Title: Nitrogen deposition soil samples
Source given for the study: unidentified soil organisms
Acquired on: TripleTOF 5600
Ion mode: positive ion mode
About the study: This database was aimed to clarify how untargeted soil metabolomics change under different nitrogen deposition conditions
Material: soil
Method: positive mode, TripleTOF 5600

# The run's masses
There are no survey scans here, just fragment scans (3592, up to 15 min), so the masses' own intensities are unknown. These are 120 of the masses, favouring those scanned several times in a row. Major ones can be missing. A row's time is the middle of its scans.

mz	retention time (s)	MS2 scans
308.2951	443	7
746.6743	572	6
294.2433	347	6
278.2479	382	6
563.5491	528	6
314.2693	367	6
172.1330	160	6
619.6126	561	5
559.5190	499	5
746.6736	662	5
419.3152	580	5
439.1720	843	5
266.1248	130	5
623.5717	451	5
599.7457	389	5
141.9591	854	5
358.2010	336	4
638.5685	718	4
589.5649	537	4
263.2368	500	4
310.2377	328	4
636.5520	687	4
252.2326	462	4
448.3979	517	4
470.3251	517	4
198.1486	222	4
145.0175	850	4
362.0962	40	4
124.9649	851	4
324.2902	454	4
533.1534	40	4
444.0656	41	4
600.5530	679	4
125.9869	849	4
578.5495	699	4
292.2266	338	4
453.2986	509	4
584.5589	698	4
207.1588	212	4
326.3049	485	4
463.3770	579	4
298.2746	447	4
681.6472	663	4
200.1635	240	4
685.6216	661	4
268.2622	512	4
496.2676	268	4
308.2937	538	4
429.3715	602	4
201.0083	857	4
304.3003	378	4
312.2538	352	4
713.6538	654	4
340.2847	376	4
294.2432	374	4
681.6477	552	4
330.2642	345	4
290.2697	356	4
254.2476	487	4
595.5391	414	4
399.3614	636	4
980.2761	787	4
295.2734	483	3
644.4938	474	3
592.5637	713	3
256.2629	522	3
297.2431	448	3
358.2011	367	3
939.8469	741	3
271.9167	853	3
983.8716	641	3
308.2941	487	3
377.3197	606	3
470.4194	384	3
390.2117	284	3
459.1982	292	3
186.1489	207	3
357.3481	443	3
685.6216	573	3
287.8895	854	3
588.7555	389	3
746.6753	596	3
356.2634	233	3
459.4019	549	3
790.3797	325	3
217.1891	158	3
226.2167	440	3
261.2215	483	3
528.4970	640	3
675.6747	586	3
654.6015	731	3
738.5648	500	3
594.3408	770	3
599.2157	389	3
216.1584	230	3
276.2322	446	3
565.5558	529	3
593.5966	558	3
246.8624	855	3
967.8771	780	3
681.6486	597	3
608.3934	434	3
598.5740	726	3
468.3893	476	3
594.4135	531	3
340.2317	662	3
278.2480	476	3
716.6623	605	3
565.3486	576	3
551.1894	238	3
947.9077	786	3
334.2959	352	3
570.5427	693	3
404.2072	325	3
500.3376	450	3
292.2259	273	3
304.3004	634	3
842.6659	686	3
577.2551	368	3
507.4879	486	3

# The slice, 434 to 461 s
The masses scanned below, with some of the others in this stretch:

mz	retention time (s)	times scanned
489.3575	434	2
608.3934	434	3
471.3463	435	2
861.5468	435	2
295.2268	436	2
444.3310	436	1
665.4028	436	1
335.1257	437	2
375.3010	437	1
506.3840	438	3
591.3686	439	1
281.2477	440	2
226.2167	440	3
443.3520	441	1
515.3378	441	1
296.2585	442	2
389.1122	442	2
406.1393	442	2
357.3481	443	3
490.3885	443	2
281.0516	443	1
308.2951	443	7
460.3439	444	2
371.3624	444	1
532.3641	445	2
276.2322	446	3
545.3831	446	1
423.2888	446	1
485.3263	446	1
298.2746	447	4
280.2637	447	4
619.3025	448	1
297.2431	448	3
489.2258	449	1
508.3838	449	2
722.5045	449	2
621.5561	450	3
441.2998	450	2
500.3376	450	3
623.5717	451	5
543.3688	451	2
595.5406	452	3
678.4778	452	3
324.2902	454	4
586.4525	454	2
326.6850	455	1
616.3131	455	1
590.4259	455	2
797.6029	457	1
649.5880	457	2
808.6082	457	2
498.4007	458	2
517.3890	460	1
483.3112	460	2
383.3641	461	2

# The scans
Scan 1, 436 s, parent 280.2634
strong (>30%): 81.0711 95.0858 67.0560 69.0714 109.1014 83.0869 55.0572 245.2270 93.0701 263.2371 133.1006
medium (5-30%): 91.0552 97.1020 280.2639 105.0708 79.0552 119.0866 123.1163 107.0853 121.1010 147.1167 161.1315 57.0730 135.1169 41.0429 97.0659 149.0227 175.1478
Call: Composition C18H34NO+; not identified further. Class: Fatty Acyls.
Peak assignments: m/z 280.2639 precursor; m/z 263.2371 C18H31O+ (loss of NH3); m/z 245.2270 C18H29+ (loss of H2O + NH3); m/z 147.1167 C11H15+; m/z 135.1169 C10H15+ (loss of C8H19NO); m/z 133.1006 C10H13+; m/z 123.1163 C9H15+ (loss of C9H19NO); m/z 121.1010 C9H13+ (loss of C9H21NO); m/z 119.0866 C9H11+; m/z 109.1014 C8H13+ (loss of C10H21NO); m/z 107.0853 C8H11+ (loss of C10H23NO); m/z 105.0708 C8H9+; m/z 97.1020 C7H13+ (loss of C11H21NO); m/z 97.0659 C6H9O+ (loss of C12H25N); m/z 95.0858 C7H11+ (loss of C11H23NO); m/z 93.0701 C7H9+ (loss of C11H25NO); m/z 91.0552 C7H7+; m/z 83.0869 C6H11+ (loss of C12H23NO); m/z 81.0711 C6H9+ (loss of C12H25NO); m/z 79.0552 C6H7+; m/z 69.0714 C5H9+

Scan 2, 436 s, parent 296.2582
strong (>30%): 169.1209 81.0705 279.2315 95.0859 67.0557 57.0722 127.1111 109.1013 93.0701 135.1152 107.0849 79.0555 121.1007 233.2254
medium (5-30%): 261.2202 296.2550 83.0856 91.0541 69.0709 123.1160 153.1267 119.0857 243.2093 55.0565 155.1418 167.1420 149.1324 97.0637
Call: Composition C18H34NO2+; not identified further.
Peak assignments: m/z 296.2550 precursor; m/z 279.2315 C18H31O2+ (loss of NH3); m/z 261.2202 C18H29O+ (loss of H2O + NH3); m/z 243.2093 C18H27+ (loss of 2 H2O + NH3); m/z 233.2254 C17H29+ (loss of CH5NO2); m/z 169.1209 C10H17O2+ (loss of C8H17N); m/z 167.1420 C11H19O+ (loss of C7H15NO); m/z 155.1418 C10H19O+ (loss of C8H15NO); m/z 153.1267 C10H17O+ (loss of C8H17NO); m/z 149.1324 C11H17+ (loss of C7H17NO2); m/z 127.1111 C8H15O+ (loss of C10H19NO); m/z 123.1160 C9H15+ (loss of C9H19NO2); m/z 121.1007 C9H13+ (loss of C9H21NO2); m/z 119.0857 C9H11+; m/z 109.1013 C8H13+ (loss of C10H21NO2); m/z 107.0849 C8H11+ (loss of C10H23NO2); m/z 97.0637 C6H9O+ (loss of C12H25NO); m/z 95.0859 C7H11+; m/z 93.0701 C7H9+; m/z 91.0541 C7H7+; m/z 83.0856 C6H11+; m/z 81.0705 C6H9+; m/z 79.0555 C6H7+; m/z 69.0709 C5H9+; m/z 67.0557 C5H7+

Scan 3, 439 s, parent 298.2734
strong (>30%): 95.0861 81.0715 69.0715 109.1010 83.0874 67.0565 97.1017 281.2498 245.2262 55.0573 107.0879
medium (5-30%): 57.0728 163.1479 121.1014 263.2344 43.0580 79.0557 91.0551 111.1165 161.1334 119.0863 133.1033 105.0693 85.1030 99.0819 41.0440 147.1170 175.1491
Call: Composition C18H36NO2+; not identified further.
Peak assignments: m/z 281.2498 C18H33O2+ (loss of NH3); m/z 245.2262 C18H29+ (loss of 2 H2O + NH3); m/z 163.1479 C12H19+; m/z 161.1334 C12H17+; m/z 147.1170 C11H15+; m/z 121.1014 C9H13+; m/z 119.0863 C9H11+; m/z 111.1165 C8H15+ (loss of C10H21NO2); m/z 109.1010 C8H13+ (loss of C10H23NO2); m/z 105.0693 C8H9+; m/z 99.0819 C6H11O+ (loss of C12H25NO); m/z 97.1017 C7H13+; m/z 95.0861 C7H11+; m/z 91.0551 C7H7+; m/z 79.0557 C6H7+

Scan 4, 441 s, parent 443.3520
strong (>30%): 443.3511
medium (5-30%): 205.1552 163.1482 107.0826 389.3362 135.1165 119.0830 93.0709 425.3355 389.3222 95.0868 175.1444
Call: Best ion formula, uncertain: C29H47O3+.

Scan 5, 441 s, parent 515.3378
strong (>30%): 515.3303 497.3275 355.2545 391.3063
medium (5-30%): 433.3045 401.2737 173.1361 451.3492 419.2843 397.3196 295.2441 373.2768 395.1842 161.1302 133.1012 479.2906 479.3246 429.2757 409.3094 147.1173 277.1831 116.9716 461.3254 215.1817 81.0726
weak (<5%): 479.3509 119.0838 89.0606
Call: Mass differences fit H2O to 497.3275. Small ions: 147.1173 C11H15+, 133.1012 C10H13+, 89.0606 C4H9O2+. No confident formula. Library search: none.

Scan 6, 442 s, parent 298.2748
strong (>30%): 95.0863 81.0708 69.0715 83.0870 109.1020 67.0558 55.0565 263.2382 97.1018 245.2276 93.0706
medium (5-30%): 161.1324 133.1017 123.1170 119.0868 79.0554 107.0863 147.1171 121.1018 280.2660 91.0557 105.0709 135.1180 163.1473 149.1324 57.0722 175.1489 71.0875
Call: Composition C18H36NO2+; not identified further.
Peak assignments: m/z 280.2660 C18H34NO+ (loss of H2O); m/z 263.2382 C18H31O+ (loss of H2O + NH3); m/z 245.2276 C18H29+ (loss of 2 H2O + NH3); m/z 163.1473 C12H19+; m/z 161.1324 C12H17+; m/z 149.1324 C11H17+; m/z 147.1171 C11H15+; m/z 135.1180 C10H15+; m/z 133.1017 C10H13+; m/z 123.1170 C9H15+ (loss of C9H21NO2); m/z 121.1018 C9H13+; m/z 119.0868 C9H11+; m/z 109.1020 C8H13+ (loss of C10H23NO2); m/z 107.0863 C8H11+; m/z 105.0709 C8H9+; m/z 97.1018 C7H13+; m/z 95.0863 C7H11+; m/z 93.0706 C7H9+; m/z 91.0557 C7H7+; m/z 83.0870 C6H11+; m/z 81.0708 C6H9+; m/z 79.0554 C6H7+

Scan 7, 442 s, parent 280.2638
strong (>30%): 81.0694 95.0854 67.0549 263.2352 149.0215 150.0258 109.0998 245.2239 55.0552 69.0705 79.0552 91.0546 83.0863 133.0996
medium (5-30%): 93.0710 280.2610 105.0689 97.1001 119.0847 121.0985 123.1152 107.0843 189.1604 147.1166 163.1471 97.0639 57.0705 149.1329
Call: Composition C18H34NO+; not identified further. Class: Fatty Acyls.
Peak assignments: m/z 280.2610 precursor; m/z 263.2352 C18H31O+ (loss of NH3); m/z 163.1471 C12H19+ (loss of C6H15NO); m/z 149.1329 C11H17+ (loss of C7H17NO); m/z 147.1166 C11H15+; m/z 119.0847 C9H11+; m/z 109.0998 C8H13+ (loss of C10H21NO); m/z 107.0843 C8H11+ (loss of C10H23NO); m/z 105.0689 C8H9+; m/z 97.1001 C7H13+ (loss of C11H21NO); m/z 97.0639 C6H9O+ (loss of C12H25N); m/z 95.0854 C7H11+ (loss of C11H23NO); m/z 93.0710 C7H9+ (loss of C11H25NO); m/z 91.0546 C7H7+; m/z 83.0863 C6H11+ (loss of C12H23NO); m/z 81.0694 C6H9+ (loss of C12H25NO); m/z 79.0552 C6H7+; m/z 69.0705 C5H9+; m/z 67.0549 C5H7+; m/z 57.0705 C4H9+; m/z 55.0552 C4H7+

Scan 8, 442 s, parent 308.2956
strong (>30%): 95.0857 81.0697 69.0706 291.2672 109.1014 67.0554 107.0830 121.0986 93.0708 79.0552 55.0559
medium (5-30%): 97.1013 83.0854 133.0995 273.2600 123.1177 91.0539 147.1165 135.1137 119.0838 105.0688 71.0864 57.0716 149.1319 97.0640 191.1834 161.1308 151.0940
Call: Composition C20H38NO+; not identified further.
Peak assignments: m/z 291.2672 C20H35O+ (loss of NH3); m/z 273.2600 C20H33+ (loss of H2O + NH3); m/z 149.1319 C11H17+ (loss of C9H21NO); m/z 147.1165 C11H15+; m/z 123.1177 C9H15+ (loss of C11H23NO); m/z 109.1014 C8H13+ (loss of C12H25NO); m/z 105.0688 C8H9+; m/z 97.1013 C7H13+; m/z 97.0640 C6H9O+; m/z 95.0857 C7H11+; m/z 93.0708 C7H9+; m/z 91.0539 C7H7+; m/z 83.0854 C6H11+; m/z 81.0697 C6H9+; m/z 79.0552 C6H7+; m/z 71.0864 C5H11+; m/z 69.0706 C5H9+; m/z 67.0554 C5H7+

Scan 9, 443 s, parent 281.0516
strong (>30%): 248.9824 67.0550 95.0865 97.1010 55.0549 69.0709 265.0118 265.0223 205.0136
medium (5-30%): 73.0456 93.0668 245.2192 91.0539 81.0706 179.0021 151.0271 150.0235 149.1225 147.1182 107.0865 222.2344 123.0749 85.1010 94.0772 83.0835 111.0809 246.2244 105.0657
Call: Small ions: 69.0709 C5H9+, 67.0550 C5H7+, 55.0549 C4H7+. No confident formula. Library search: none.

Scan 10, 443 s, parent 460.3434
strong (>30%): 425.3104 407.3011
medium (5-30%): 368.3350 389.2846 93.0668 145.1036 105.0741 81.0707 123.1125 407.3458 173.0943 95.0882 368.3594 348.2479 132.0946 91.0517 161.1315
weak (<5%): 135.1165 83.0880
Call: Small ions: 81.0707 C6H9+. Ranked ion formulas (unconfirmed): C25H50NO4S+ 0.15. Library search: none.

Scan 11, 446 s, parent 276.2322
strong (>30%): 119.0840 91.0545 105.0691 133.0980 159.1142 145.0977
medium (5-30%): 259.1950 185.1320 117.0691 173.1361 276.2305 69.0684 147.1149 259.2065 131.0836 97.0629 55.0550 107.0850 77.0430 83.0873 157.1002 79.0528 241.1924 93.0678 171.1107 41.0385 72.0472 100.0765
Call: Composition C18H30NO+; not identified further.
Peak assignments: m/z 276.2305 precursor; m/z 259.2065 C18H27O+ (loss of NH3); m/z 119.0840 C9H11+ (loss of C9H19NO); m/z 117.0691 C9H9+ (loss of C9H21NO); m/z 107.0850 C8H11+ (loss of C10H19NO); m/z 105.0691 C8H9+ (loss of C10H21NO); m/z 100.0765 C5H10NO+ (loss of C13H20); m/z 91.0545 C7H7+ (loss of C11H23NO); m/z 79.0528 C6H7+ (loss of C12H23NO); m/z 69.0684 C5H9+; m/z 55.0550 C4H7+; m/z 41.0385 C3H5+

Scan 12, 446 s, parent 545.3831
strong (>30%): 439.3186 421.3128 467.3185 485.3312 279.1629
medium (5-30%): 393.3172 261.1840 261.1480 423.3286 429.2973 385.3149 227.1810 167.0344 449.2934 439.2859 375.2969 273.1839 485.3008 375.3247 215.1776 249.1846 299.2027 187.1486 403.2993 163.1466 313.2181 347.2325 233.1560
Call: Best ion formula, uncertain: C33H53O6+.
Peak assignments: m/z 467.3185 C30H43O4+; m/z 449.2934 C26H41O6+ (loss of C7H12); m/z 439.3186 C29H43O3+ (loss of C4H10O3); m/z 429.2973 C27H41O4+ (loss of C6H12O2); m/z 423.3286 C29H43O2+ (loss of C4H10O4); m/z 393.3172 C28H41O+ (loss of C5H12O5); m/z 375.3247 C25H43O2+ (loss of C8H10O4); m/z 313.2181 C21H29O2+; m/z 299.2027 C20H27O2+; m/z 273.1839 C18H25O2+; m/z 261.1840 C17H25O2+; m/z 261.1480 C16H21O3+; m/z 249.1846 C16H25O2+; m/z 227.1810 C17H23+; m/z 215.1776 C16H23+; m/z 187.1486 C14H19+; m/z 167.0344 C8H7O4+

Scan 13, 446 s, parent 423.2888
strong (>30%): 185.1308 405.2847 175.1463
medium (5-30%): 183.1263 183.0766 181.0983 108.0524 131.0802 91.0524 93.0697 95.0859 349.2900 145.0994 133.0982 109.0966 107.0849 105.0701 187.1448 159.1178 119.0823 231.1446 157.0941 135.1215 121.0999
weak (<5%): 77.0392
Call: Best ion formula, uncertain: C28H39O3+.

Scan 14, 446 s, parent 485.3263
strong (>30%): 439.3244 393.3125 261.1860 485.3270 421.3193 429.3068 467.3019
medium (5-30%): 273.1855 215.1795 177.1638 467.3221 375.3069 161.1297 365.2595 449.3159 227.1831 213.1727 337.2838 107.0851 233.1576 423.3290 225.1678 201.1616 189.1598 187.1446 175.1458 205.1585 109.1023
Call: Composition C30H45O5+; not identified further.
Peak assignments: m/z 485.3270 precursor; m/z 439.3244 C29H43O3+ (loss of CH2O2); m/z 423.3290 C29H43O2+ (loss of CH2O3); m/z 393.3125 C28H41O+ (loss of C2H4O4); m/z 375.3069 C28H39+ (loss of C2H6O5); m/z 273.1855 C18H25O2+; m/z 261.1860 C17H25O2+; m/z 215.1795 C16H23+; m/z 205.1585 C14H21O+; m/z 177.1638 C13H21+; m/z 109.1023 C8H13+; m/z 107.0851 C8H11+

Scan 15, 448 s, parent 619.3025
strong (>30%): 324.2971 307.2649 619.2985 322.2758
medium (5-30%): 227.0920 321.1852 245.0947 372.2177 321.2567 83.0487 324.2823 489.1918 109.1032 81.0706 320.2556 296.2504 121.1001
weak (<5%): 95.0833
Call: Small ions: 81.0706 C6H9+. Ranked ion formulas (unconfirmed): C33H48O9P+ 0.24. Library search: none.

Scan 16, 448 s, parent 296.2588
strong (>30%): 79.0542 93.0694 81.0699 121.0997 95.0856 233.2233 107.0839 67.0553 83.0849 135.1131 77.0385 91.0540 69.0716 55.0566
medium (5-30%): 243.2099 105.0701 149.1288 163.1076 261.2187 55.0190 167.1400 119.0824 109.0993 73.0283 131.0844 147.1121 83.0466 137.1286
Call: Composition C18H34NO2+; not identified further.
Peak assignments: m/z 243.2099 C18H27+ (loss of 2 H2O + NH3); m/z 131.0844 C10H11+; m/z 105.0701 C8H9+; m/z 95.0856 C7H11+; m/z 93.0694 C7H9+; m/z 91.0540 C7H7+; m/z 83.0849 C6H11+; m/z 81.0699 C6H9+; m/z 79.0542 C6H7+; m/z 77.0385 C6H5+; m/z 73.0283 C3H5O2+; m/z 67.0553 C5H7+; m/z 55.0190 C3H3O+

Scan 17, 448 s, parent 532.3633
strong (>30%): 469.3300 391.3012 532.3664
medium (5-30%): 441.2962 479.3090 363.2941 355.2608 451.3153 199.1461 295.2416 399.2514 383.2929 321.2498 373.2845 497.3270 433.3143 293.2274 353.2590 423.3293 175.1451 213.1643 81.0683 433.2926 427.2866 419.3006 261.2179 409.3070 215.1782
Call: Best ion formula, uncertain: C31H50NO6+.
Peak assignments: m/z 532.3664 precursor; m/z 497.3270 C31H45O5+ (loss of H2O + NH3); m/z 469.3300 C30H45O4+ (loss of CH5NO2); m/z 441.2962 C28H41O4+ (loss of C3H9NO2); m/z 433.3143 C30H41O2+; m/z 433.2926 C26H41O5+ (loss of C5H9NO); m/z 427.2866 C27H39O4+ (loss of C4H11NO2); m/z 423.3293 C29H43O2+ (loss of C2H7NO4); m/z 409.3070 C28H41O2+ (loss of C3H9NO4); m/z 399.2514 C25H35O4+ (loss of C6H15NO2); m/z 391.3012 C28H39O+; m/z 383.2929 C26H39O2+ (loss of C5H11NO4); m/z 355.2608 C24H35O2+ (loss of C7H15NO4); m/z 295.2416 C22H31+; m/z 293.2274 C22H29+; m/z 215.1782 C16H23+; m/z 213.1643 C16H21+

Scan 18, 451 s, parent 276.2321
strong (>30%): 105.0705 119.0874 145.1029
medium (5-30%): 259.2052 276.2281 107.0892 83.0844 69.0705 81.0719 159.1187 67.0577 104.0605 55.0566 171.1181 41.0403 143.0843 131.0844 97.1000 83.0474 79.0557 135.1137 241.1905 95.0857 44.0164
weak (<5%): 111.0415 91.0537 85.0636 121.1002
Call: Composition C18H30NO+; not identified further. This scan alone may not settle the call.

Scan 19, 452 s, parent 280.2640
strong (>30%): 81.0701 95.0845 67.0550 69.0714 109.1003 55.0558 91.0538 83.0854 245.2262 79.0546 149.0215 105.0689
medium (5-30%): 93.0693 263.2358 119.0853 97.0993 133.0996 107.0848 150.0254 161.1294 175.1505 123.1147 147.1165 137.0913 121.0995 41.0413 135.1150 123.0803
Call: Composition C18H34NO+; not identified further. Class: Fatty Acyls.
Peak assignments: m/z 263.2358 C18H31O+ (loss of NH3); m/z 245.2262 C18H29+ (loss of H2O + NH3); m/z 147.1165 C11H15+; m/z 123.0803 C8H11O+ (loss of C10H23N); m/z 119.0853 C9H11+; m/z 109.1003 C8H13+ (loss of C10H21NO); m/z 107.0848 C8H11+ (loss of C10H23NO); m/z 105.0689 C8H9+; m/z 95.0845 C7H11+ (loss of C11H23NO); m/z 93.0693 C7H9+ (loss of C11H25NO); m/z 91.0538 C7H7+; m/z 83.0854 C6H11+ (loss of C12H23NO); m/z 81.0701 C6H9+ (loss of C12H25NO); m/z 79.0546 C6H7+; m/z 67.0550 C5H7+

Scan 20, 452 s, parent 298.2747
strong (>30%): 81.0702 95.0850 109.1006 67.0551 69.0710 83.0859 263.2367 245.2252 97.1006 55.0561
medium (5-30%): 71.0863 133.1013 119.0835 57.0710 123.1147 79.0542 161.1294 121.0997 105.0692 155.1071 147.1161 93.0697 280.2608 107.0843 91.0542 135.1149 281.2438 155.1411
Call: Composition C18H36NO2+; not identified further.
Peak assignments: m/z 263.2367 C18H31O+ (loss of H2O + NH3); m/z 245.2252 C18H29+ (loss of 2 H2O + NH3); m/z 155.1071 C9H15O2+ (loss of C9H21N); m/z 147.1161 C11H15+; m/z 133.1013 C10H13+; m/z 121.0997 C9H13+; m/z 109.1006 C8H13+ (loss of C10H23NO2); m/z 107.0843 C8H11+; m/z 105.0692 C8H9+; m/z 97.1006 C7H13+; m/z 95.0850 C7H11+; m/z 93.0697 C7H9+; m/z 91.0542 C7H7+; m/z 83.0859 C6H11+; m/z 81.0702 C6H9+; m/z 79.0542 C6H7+; m/z 71.0863 C5H11+; m/z 69.0710 C5H9+; m/z 67.0551 C5H7+; m/z 57.0710 C4H9+

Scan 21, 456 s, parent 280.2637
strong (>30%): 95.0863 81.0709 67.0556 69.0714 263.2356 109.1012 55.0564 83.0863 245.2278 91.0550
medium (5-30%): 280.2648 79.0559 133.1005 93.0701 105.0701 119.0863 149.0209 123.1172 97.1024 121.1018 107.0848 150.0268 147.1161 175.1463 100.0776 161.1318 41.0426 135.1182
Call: Composition C18H34NO+; not identified further. Class: Fatty Acyls.
Peak assignments: m/z 280.2648 precursor; m/z 263.2356 C18H31O+ (loss of NH3); m/z 245.2278 C18H29+ (loss of H2O + NH3); m/z 147.1161 C11H15+; m/z 135.1182 C10H15+ (loss of C8H19NO); m/z 133.1005 C10H13+; m/z 123.1172 C9H15+ (loss of C9H19NO); m/z 121.1018 C9H13+ (loss of C9H21NO); m/z 119.0863 C9H11+; m/z 109.1012 C8H13+ (loss of C10H21NO); m/z 107.0848 C8H11+ (loss of C10H23NO); m/z 105.0701 C8H9+; m/z 97.1024 C7H13+ (loss of C11H21NO); m/z 95.0863 C7H11+ (loss of C11H23NO); m/z 93.0701 C7H9+ (loss of C11H25NO); m/z 91.0550 C7H7+; m/z 83.0863 C6H11+ (loss of C12H23NO); m/z 81.0709 C6H9+ (loss of C12H25NO); m/z 69.0714 C5H9+; m/z 67.0556 C5H7+

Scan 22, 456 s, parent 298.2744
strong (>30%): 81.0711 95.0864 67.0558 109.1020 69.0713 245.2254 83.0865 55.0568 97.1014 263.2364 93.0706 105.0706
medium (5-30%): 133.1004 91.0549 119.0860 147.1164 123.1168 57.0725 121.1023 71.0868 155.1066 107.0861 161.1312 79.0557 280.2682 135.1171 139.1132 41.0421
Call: Composition C18H36NO2+; not identified further.
Peak assignments: m/z 263.2364 C18H31O+ (loss of H2O + NH3); m/z 245.2254 C18H29+ (loss of 2 H2O + NH3); m/z 161.1312 C12H17+; m/z 155.1066 C9H15O2+ (loss of C9H21N); m/z 147.1164 C11H15+; m/z 139.1132 C9H15O+ (loss of C9H21NO); m/z 135.1171 C10H15+; m/z 133.1004 C10H13+; m/z 123.1168 C9H15+ (loss of C9H21NO2); m/z 121.1023 C9H13+; m/z 119.0860 C9H11+; m/z 109.1020 C8H13+ (loss of C10H23NO2); m/z 107.0861 C8H11+; m/z 105.0706 C8H9+; m/z 97.1014 C7H13+; m/z 95.0864 C7H11+; m/z 93.0706 C7H9+; m/z 91.0549 C7H7+; m/z 83.0865 C6H11+; m/z 81.0711 C6H9+; m/z 79.0557 C6H7+; m/z 71.0868 C5H11+; m/z 69.0713 C5H9+

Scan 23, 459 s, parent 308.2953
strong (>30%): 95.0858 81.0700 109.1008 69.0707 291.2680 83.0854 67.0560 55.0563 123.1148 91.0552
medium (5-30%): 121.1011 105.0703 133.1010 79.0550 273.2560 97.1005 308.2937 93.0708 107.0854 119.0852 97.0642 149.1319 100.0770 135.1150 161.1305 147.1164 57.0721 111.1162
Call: Composition C20H38NO+; not identified further.
Peak assignments: m/z 308.2937 precursor; m/z 291.2680 C20H35O+ (loss of NH3); m/z 273.2560 C20H33+ (loss of H2O + NH3); m/z 149.1319 C11H17+ (loss of C9H21NO); m/z 147.1164 C11H15+; m/z 133.1010 C10H13+; m/z 121.1011 C9H13+ (loss of C11H25NO); m/z 119.0852 C9H11+; m/z 111.1162 C8H15+ (loss of C12H23NO); m/z 109.1008 C8H13+ (loss of C12H25NO); m/z 107.0854 C8H11+; m/z 105.0703 C8H9+; m/z 100.0770 C5H10NO+; m/z 97.1005 C7H13+; m/z 97.0642 C6H9O+; m/z 95.0858 C7H11+; m/z 93.0708 C7H9+; m/z 91.0552 C7H7+; m/z 83.0854 C6H11+; m/z 81.0700 C6H9+; m/z 79.0550 C6H7+; m/z 69.0707 C5H9+

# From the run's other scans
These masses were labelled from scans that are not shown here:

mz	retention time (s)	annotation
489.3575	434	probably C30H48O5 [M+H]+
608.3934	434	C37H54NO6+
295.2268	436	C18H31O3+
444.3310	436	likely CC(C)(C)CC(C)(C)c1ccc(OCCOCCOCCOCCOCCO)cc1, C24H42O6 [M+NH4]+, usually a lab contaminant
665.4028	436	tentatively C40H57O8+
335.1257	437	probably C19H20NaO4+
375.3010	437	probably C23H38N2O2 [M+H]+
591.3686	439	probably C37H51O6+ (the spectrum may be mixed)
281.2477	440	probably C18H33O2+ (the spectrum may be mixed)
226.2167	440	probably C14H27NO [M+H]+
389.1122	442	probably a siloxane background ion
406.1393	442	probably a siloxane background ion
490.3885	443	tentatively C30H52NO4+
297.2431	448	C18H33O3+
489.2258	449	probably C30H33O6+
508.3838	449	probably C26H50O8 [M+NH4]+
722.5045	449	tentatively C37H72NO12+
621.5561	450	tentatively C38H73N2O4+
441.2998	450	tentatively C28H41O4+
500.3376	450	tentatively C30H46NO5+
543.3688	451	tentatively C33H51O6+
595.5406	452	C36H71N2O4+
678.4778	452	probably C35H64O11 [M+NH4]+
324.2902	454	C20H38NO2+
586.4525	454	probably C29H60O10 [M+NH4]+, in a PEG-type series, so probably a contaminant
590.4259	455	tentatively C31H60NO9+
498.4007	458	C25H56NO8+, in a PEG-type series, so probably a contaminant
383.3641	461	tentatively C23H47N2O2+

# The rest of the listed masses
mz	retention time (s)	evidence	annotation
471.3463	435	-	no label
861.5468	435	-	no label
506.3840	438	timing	probably [M+NH4]+ of the molecule that gives 489.3575 (C30H48O5)
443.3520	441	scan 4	tentatively C29H47O3+
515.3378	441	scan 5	no label
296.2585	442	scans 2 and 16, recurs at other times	C18H34NO2+ (perhaps background, or a peak's tail)
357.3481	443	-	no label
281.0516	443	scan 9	no label
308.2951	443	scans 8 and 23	C20H38NO+
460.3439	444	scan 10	no label
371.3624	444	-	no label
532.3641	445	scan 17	tentatively C31H50NO6+
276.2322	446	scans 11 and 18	C18H30NO+
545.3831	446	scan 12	tentatively C33H53O6+
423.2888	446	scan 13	tentatively C28H39O3+
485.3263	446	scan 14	C30H45O5+
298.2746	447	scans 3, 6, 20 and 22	C18H36NO2+
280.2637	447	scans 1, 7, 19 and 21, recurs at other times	C18H34NO+ (perhaps background, or a peak's tail)
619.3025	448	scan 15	no label
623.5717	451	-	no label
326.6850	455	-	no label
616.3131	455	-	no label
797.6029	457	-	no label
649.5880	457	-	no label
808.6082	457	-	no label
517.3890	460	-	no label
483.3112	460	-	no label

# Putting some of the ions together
- At 434 s, 2 masses probably come from one molecule, C30H48O5: 489.3575 [M+H]+ and 506.3840 [M+NH4]+.